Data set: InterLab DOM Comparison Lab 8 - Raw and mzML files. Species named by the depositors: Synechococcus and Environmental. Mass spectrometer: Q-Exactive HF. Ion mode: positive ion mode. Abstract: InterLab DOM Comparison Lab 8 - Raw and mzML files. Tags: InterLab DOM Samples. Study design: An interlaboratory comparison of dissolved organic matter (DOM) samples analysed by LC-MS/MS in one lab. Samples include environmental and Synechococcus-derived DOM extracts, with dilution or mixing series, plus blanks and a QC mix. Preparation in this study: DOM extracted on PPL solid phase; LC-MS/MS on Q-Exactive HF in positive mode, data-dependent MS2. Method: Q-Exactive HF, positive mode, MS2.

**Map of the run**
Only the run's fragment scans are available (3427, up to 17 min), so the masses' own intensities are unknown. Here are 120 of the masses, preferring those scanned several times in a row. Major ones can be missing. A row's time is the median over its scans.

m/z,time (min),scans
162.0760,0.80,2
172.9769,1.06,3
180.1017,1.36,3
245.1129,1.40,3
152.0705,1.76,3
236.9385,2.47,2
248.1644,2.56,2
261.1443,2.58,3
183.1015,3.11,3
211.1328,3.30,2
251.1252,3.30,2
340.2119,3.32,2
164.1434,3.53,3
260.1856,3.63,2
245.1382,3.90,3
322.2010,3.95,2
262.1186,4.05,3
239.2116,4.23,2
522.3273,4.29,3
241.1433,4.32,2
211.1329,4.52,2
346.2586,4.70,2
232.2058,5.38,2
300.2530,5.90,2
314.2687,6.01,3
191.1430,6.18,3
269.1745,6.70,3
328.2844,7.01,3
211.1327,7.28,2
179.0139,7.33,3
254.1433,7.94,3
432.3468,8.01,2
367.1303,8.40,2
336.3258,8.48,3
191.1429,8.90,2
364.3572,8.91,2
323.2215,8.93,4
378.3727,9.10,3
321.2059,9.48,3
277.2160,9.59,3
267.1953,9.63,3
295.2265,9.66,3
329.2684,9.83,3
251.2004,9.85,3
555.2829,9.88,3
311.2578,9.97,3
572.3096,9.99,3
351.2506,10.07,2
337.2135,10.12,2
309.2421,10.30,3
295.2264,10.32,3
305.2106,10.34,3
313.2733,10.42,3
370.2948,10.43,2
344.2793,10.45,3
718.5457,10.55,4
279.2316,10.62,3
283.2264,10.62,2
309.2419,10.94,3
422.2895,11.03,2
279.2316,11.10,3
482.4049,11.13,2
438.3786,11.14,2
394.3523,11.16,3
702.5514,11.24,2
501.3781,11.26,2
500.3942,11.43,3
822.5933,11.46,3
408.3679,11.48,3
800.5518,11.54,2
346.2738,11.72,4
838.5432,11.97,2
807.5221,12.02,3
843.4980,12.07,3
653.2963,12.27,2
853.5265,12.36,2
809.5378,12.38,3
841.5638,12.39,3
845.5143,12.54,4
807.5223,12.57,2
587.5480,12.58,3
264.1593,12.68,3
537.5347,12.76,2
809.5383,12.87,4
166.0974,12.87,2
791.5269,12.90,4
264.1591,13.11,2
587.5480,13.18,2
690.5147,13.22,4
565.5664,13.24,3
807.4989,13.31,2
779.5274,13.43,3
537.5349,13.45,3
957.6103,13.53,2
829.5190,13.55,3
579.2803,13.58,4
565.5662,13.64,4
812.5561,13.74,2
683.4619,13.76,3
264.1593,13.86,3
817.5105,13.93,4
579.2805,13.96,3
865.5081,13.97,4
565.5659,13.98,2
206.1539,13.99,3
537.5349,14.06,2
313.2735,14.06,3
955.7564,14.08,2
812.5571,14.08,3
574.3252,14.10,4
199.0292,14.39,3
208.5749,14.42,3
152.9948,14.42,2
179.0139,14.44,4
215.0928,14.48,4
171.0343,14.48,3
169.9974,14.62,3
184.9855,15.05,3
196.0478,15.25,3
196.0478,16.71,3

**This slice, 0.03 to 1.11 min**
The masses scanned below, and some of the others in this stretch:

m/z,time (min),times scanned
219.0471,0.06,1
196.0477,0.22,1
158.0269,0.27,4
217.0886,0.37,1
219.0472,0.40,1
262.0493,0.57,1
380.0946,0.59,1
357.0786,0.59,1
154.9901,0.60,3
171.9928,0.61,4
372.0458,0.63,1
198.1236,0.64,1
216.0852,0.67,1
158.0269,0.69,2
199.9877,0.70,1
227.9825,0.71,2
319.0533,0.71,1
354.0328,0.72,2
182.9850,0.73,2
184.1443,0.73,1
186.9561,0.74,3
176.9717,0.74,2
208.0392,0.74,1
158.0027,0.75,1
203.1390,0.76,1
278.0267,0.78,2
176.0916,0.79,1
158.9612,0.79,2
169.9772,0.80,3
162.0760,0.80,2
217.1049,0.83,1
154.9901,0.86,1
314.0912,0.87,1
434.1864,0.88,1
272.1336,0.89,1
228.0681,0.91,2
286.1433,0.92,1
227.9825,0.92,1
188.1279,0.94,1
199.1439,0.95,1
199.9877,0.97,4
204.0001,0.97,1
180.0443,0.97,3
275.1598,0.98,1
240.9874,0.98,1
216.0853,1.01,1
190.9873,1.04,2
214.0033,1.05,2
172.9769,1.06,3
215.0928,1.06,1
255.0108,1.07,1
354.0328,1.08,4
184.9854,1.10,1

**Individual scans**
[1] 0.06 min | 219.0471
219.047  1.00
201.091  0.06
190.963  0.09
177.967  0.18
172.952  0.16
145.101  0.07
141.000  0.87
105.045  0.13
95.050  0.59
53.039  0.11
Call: [M+H]+ of C12H10O2S: Diphenylsulfone, O=S(=O)(c1ccccc1)c1ccccc1, or an isomer much like it. Confidence 0.97. Class: Benzene and substituted derivatives.
Candidates for C12H10O2S [M+H]+, with the chance of each:
  Diphenylsulfone, O=S(=O)(c1ccccc1)c1ccccc1 0.47
  none of these 0.53
Annotated peaks:
  53.039: C4H5+
  95.050: C6H7O+
  141.000: C6H5O2S+ (C6H6 lost)
  219.047: C12H11O2S+ (precursor)

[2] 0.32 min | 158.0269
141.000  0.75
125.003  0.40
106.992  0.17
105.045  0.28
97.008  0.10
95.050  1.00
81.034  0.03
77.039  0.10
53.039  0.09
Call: The ion is C6H8NO2S+. Confidence 1.00. Class: Benzene and substituted derivatives.
Annotated peaks:
  53.039: C4H5+
  77.039: C6H5+ (H3NO2S lost)
  95.050: C6H7O+ (HNOS lost)
  141.000: C6H5O2S+ (NH3 lost)

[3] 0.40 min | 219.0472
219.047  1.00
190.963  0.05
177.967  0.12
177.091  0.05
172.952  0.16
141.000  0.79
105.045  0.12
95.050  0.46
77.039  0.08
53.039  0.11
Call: [M+H]+ of C12H10O2S: Diphenylsulfone, O=S(=O)(c1ccccc1)c1ccccc1, or an isomer much like it. Confidence 0.96. Class: Benzene and substituted derivatives.
Candidates for C12H10O2S [M+H]+, with the chance of each:
  Diphenylsulfone, O=S(=O)(c1ccccc1)c1ccccc1 0.46
  none of these 0.54
Annotated peaks:
  53.039: C4H5+
  77.039: C6H5+
  95.050: C6H7O+
  141.000: C6H5O2S+ (C6H6 lost)
  219.047: C12H11O2S+ (precursor)

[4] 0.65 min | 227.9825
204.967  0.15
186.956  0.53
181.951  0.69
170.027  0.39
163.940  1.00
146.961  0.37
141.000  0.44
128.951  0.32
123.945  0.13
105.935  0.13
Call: Reads as inorganic or metal-containing ion. Confidence 0.80.

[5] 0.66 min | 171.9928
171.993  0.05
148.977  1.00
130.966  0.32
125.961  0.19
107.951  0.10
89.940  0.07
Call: Reads as inorganic or metal-containing ion. Confidence 0.80.

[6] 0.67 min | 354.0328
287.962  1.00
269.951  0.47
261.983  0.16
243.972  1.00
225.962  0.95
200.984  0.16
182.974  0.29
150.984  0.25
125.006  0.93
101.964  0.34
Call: Reads as inorganic or metal-containing ion. Confidence 0.80.

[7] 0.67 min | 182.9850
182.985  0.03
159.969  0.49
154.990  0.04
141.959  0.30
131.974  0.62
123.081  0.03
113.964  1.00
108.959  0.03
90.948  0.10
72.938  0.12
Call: Reads as inorganic or metal-containing ion. Confidence 0.80.

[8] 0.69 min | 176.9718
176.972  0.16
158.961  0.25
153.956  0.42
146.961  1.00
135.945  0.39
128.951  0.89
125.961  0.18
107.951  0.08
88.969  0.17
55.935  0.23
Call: Reads as inorganic or metal-containing ion. Confidence 0.80.

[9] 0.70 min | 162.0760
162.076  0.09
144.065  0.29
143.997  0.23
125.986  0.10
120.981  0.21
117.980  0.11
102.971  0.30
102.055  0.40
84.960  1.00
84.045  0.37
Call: Best ion formula, uncertain: C6H12NO4+. Some main peaks are unassigned, so the spectrum may be mixed.

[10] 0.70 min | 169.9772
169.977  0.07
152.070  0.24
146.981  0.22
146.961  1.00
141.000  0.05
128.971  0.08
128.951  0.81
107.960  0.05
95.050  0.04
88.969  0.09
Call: Reads as inorganic or metal-containing ion. Confidence 0.80.

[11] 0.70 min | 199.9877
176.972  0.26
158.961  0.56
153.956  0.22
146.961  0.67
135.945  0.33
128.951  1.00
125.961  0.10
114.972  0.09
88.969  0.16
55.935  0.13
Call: Reads as inorganic or metal-containing ion. Confidence 0.80.

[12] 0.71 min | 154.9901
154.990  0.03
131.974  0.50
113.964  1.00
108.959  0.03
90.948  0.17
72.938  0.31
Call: Reads as inorganic or metal-containing ion. Confidence 0.80.

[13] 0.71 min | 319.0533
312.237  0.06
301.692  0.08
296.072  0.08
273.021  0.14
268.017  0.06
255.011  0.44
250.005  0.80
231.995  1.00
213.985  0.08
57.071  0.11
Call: Reads as inorganic or metal-containing ion. A better scan would help confirm this. Confidence 0.78.

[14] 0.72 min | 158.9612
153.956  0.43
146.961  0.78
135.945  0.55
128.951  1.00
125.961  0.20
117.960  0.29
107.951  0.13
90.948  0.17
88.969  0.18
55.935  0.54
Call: Reads as inorganic or metal-containing ion. Confidence 0.80.

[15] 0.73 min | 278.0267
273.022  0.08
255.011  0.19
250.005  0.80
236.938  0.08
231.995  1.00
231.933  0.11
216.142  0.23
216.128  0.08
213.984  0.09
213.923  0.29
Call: Reads as metal adduct ion. Confidence 0.59.

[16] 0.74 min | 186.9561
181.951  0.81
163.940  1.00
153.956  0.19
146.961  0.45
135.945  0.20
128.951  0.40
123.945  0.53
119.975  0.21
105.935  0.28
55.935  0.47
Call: Reads as inorganic or metal-containing ion. Confidence 0.80.

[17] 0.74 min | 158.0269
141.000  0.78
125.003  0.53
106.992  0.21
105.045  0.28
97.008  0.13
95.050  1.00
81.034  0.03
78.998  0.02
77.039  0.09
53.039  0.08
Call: The ion is C6H8NO2S+. Confidence 1.00. Class: Benzene and substituted derivatives.
Annotated peaks:
  53.039: C4H5+
  77.039: C6H5+ (H3NO2S lost)
  95.050: C6H7O+ (HNOS lost)
  141.000: C6H5O2S+ (NH3 lost)

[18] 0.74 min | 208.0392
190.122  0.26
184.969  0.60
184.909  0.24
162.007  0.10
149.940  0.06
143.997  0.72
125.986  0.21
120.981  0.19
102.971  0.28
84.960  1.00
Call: Likely calcium adduct ion: CaC7H10N3O2+. Confidence 0.66.

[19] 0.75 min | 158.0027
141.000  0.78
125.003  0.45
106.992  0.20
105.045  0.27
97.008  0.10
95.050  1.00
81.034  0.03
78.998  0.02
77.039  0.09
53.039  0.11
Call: No confident formula. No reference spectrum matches.

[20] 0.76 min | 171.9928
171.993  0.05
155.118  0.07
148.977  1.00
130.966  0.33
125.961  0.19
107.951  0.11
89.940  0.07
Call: Reads as inorganic or metal-containing ion. Confidence 0.80.

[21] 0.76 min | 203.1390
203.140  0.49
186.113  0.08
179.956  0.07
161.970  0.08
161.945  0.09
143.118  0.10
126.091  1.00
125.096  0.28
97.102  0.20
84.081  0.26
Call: The ion is C9H19N2O3+. Confidence 0.99.
Annotated peaks:
  84.081: C5H10N+
  97.102: C7H13+
  125.096: C8H13O+ (CH6N2O2 lost)
  126.091: C7H12NO+ (C2H7NO2 lost)
  143.118: C7H15N2O+ (C2H4O2 lost)
  186.113: C9H16NO3+ (NH3 lost)
  203.140: C9H19N2O3+ (precursor)

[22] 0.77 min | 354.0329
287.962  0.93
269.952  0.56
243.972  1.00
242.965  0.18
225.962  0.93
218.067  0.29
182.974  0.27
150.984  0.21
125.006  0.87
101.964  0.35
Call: Reads as inorganic or metal-containing ion. Confidence 0.80.

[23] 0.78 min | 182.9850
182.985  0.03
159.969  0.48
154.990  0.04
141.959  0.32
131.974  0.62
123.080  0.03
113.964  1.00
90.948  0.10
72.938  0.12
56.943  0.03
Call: Reads as inorganic or metal-containing ion. Confidence 0.80.

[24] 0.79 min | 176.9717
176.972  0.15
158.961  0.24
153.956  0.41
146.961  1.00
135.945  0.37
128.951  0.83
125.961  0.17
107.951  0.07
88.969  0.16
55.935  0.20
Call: Reads as inorganic or metal-containing ion. Confidence 0.80.

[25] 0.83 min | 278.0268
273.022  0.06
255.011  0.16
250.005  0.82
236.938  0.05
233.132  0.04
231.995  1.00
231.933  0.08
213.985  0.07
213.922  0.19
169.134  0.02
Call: Reads as metal adduct ion. Confidence 0.59.

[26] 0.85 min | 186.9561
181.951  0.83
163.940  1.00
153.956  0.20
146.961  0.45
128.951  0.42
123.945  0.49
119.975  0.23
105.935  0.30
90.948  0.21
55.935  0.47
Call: Reads as inorganic or metal-containing ion. Confidence 0.80.

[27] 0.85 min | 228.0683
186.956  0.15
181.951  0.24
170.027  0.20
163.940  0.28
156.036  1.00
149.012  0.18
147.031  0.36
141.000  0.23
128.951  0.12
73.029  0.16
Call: Best ion formula, uncertain: C10H14NO3S+. This spectrum alone may not be enough to confirm it.

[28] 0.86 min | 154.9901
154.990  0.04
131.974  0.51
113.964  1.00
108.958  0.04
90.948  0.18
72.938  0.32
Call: Reads as inorganic or metal-containing ion. Confidence 0.80.

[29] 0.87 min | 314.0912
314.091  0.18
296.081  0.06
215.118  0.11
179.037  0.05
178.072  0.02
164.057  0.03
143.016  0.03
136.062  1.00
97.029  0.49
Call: Level 3: C11H15N5O4S | [M+H]+ | 5'-Deoxy-5'-(methylsulfinyl)adenosine or isomer | CS(=O)CC1OC(n2cnc3c(N)ncnc32)C(O)C1O. Compound class: 5'-deoxyribonucleosides.
Annotated peaks:
  97.029: C5H5O2+
  136.062: C5H6N5+
  143.016: C6H7O2S+
  164.057: C6H6N5O+
  178.072: C7H8N5O+
  314.091: C11H16N5O4S+ (precursor)

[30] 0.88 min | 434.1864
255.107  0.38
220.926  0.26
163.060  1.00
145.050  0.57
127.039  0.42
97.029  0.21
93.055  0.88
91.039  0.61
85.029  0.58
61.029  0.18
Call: C15H32NO13+; most likely C15H28O13 as [M+NH4]+. No structure assigned. Confidence 0.97. Class: Glycerolipids.
Candidates for C15H28O13 [M+NH4]+, with the chance of each:
  OCC(O)COC1OC(COC2OC(CO)C(O)C(O)C2O)C(O)C(O)C1O 0.09
  OCC1OC(OCC(O)COC2OC(CO)C(O)C(O)C2O)C(O)C(O)C1O 0.05
  2-(D-glucopyranosyloxy)-3-hydroxypropyl D-galactopyranoside, OCC(COC1OC(CO)C(O)C(O)C1O)OC1OC(CO)C(O)C(O)C1O 0.04
  none of these 0.82
Annotated peaks:
  61.029: C2H5O2+
  85.029: C4H5O2+
  91.039: C3H7O3+
  93.055: C3H9O3+
  97.029: C5H5O2+
  127.039: C6H7O3+
  145.050: C6H9O4+
  163.060: C6H11O5+
  255.107: C9H19O8+

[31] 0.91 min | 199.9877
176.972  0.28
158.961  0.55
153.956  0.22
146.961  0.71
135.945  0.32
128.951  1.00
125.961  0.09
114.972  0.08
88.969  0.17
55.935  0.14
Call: Reads as inorganic or metal-containing ion. Confidence 0.80.

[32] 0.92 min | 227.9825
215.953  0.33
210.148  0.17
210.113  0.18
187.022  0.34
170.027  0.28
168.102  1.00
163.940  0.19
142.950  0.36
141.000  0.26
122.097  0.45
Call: Reads as inorganic or metal-containing ion. A better scan would help confirm this. Confidence 0.78.

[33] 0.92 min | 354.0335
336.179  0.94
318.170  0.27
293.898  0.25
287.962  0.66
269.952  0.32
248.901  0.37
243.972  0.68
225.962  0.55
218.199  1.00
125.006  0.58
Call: Likely iron adduct ion: FeC13H18N2O4S+. Confidence 0.52.

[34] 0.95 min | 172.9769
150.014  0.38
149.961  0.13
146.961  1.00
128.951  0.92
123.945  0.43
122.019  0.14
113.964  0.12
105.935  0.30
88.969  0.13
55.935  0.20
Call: Reads as inorganic or metal-containing ion. Confidence 0.80.

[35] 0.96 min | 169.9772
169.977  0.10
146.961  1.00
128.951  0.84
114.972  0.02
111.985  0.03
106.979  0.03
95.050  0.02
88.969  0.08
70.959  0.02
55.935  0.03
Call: Reads as inorganic or metal-containing ion. Confidence 0.80.

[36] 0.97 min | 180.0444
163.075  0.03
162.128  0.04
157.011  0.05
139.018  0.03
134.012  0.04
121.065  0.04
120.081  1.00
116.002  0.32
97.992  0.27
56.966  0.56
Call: Likely calcium adduct ion: CaC6H10N3O+. Confidence 0.77.

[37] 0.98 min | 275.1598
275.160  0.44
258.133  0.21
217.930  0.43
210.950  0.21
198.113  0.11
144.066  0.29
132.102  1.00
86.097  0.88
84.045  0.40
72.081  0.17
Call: C12H23N2O5+; most likely C12H22N2O5 as [M+H]+. No structure assigned. Confidence 0.96. Class: Carboxylic acids and derivatives.
Candidates for C12H22N2O5 [M+H]+, with the chance of each:
  COC(=O)C(N)CCC(=O)NC(CC(C)C)C(=O)O (in silico) 0.08
  CCC(C)C(NC(=O)CCC(N)C(=O)OC)C(=O)O (in silico) 0.03
  none of these 0.89
Annotated peaks:
  72.081: C4H10N+
  84.045: C4H6NO+
  86.097: C5H12N+
  132.102: C6H14NO2+
  144.066: C6H10NO3+
  198.113: C10H16NO3+ (C2H7NO2 lost)
  258.133: C12H20NO5+ (NH3 lost)
  275.160: C12H23N2O5+ (precursor)

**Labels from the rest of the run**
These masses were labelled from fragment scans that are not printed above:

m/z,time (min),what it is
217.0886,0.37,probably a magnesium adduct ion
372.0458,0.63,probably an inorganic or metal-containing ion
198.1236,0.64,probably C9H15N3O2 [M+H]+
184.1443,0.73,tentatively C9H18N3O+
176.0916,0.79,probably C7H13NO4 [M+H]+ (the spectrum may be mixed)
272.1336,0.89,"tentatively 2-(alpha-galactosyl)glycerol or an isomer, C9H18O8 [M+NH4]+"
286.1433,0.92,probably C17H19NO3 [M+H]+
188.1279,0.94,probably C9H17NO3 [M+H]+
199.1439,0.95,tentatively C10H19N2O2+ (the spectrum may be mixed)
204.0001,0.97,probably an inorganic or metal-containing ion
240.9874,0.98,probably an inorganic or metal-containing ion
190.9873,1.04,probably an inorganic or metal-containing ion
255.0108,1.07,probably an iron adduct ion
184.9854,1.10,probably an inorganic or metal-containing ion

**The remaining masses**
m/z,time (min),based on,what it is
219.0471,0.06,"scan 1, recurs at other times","Diphenylsulfone or an isomer, C12H10O2S [M+H]+, usually a lab contaminant (perhaps background, or a peak's tail)"
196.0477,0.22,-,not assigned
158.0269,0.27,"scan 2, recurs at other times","C6H8NO2S+ (perhaps background, or a peak's tail)"
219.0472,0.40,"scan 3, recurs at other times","Diphenylsulfone or an isomer, C12H10O2S [M+H]+, usually a lab contaminant (perhaps background, or a peak's tail)"
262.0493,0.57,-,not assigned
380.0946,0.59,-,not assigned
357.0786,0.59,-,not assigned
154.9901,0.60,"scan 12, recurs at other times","probably an inorganic or metal-containing ion (perhaps background, or a peak's tail)"
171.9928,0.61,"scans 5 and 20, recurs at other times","probably an inorganic or metal-containing ion (perhaps background, or a peak's tail)"
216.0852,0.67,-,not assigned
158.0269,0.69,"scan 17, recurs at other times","C6H8NO2S+ (perhaps background, or a peak's tail)"
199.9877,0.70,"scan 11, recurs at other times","probably an inorganic or metal-containing ion (perhaps background, or a peak's tail)"
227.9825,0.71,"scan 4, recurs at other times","probably an inorganic or metal-containing ion (perhaps background, or a peak's tail)"
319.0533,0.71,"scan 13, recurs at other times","probably an inorganic or metal-containing ion (perhaps background, or a peak's tail)"
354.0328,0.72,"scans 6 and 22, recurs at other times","probably an inorganic or metal-containing ion (perhaps background, or a peak's tail)"
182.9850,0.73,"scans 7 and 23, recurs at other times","probably an inorganic or metal-containing ion (perhaps background, or a peak's tail)"
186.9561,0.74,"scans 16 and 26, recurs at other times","probably an inorganic or metal-containing ion (perhaps background, or a peak's tail)"
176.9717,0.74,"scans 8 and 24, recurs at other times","probably an inorganic or metal-containing ion (perhaps background, or a peak's tail)"
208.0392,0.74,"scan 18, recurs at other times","probably a calcium adduct ion (perhaps background, or a peak's tail)"
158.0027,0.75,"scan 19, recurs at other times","not assigned (perhaps background, or a peak's tail)"
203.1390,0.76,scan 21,C9H19N2O3+
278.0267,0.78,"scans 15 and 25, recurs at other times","probably a metal adduct ion (perhaps background, or a peak's tail)"
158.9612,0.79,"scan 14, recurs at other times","probably an inorganic or metal-containing ion (perhaps background, or a peak's tail)"
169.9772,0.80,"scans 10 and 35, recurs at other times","probably an inorganic or metal-containing ion (perhaps background, or a peak's tail)"
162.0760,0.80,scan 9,tentatively C6H12NO4+ (the spectrum may be mixed)
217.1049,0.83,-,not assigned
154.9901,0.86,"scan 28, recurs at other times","probably an inorganic or metal-containing ion (perhaps background, or a peak's tail)"
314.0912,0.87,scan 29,"tentatively 5'-Deoxy-5'-(methylsulfinyl)adenosine or an isomer, C11H15N5O4S [M+H]+"
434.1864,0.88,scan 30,probably C15H28O13 [M+NH4]+
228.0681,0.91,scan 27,tentatively C10H14NO3S+
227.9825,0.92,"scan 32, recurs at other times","probably an inorganic or metal-containing ion (perhaps background, or a peak's tail)"
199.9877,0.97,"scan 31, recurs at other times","probably an inorganic or metal-containing ion (perhaps background, or a peak's tail)"
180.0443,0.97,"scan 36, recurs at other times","probably a calcium adduct ion (perhaps background, or a peak's tail)"
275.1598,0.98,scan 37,probably C12H22N2O5 [M+H]+
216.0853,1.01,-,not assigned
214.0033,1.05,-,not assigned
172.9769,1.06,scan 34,probably an inorganic or metal-containing ion
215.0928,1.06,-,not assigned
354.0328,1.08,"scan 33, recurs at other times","probably an iron adduct ion (perhaps background, or a peak's tail)"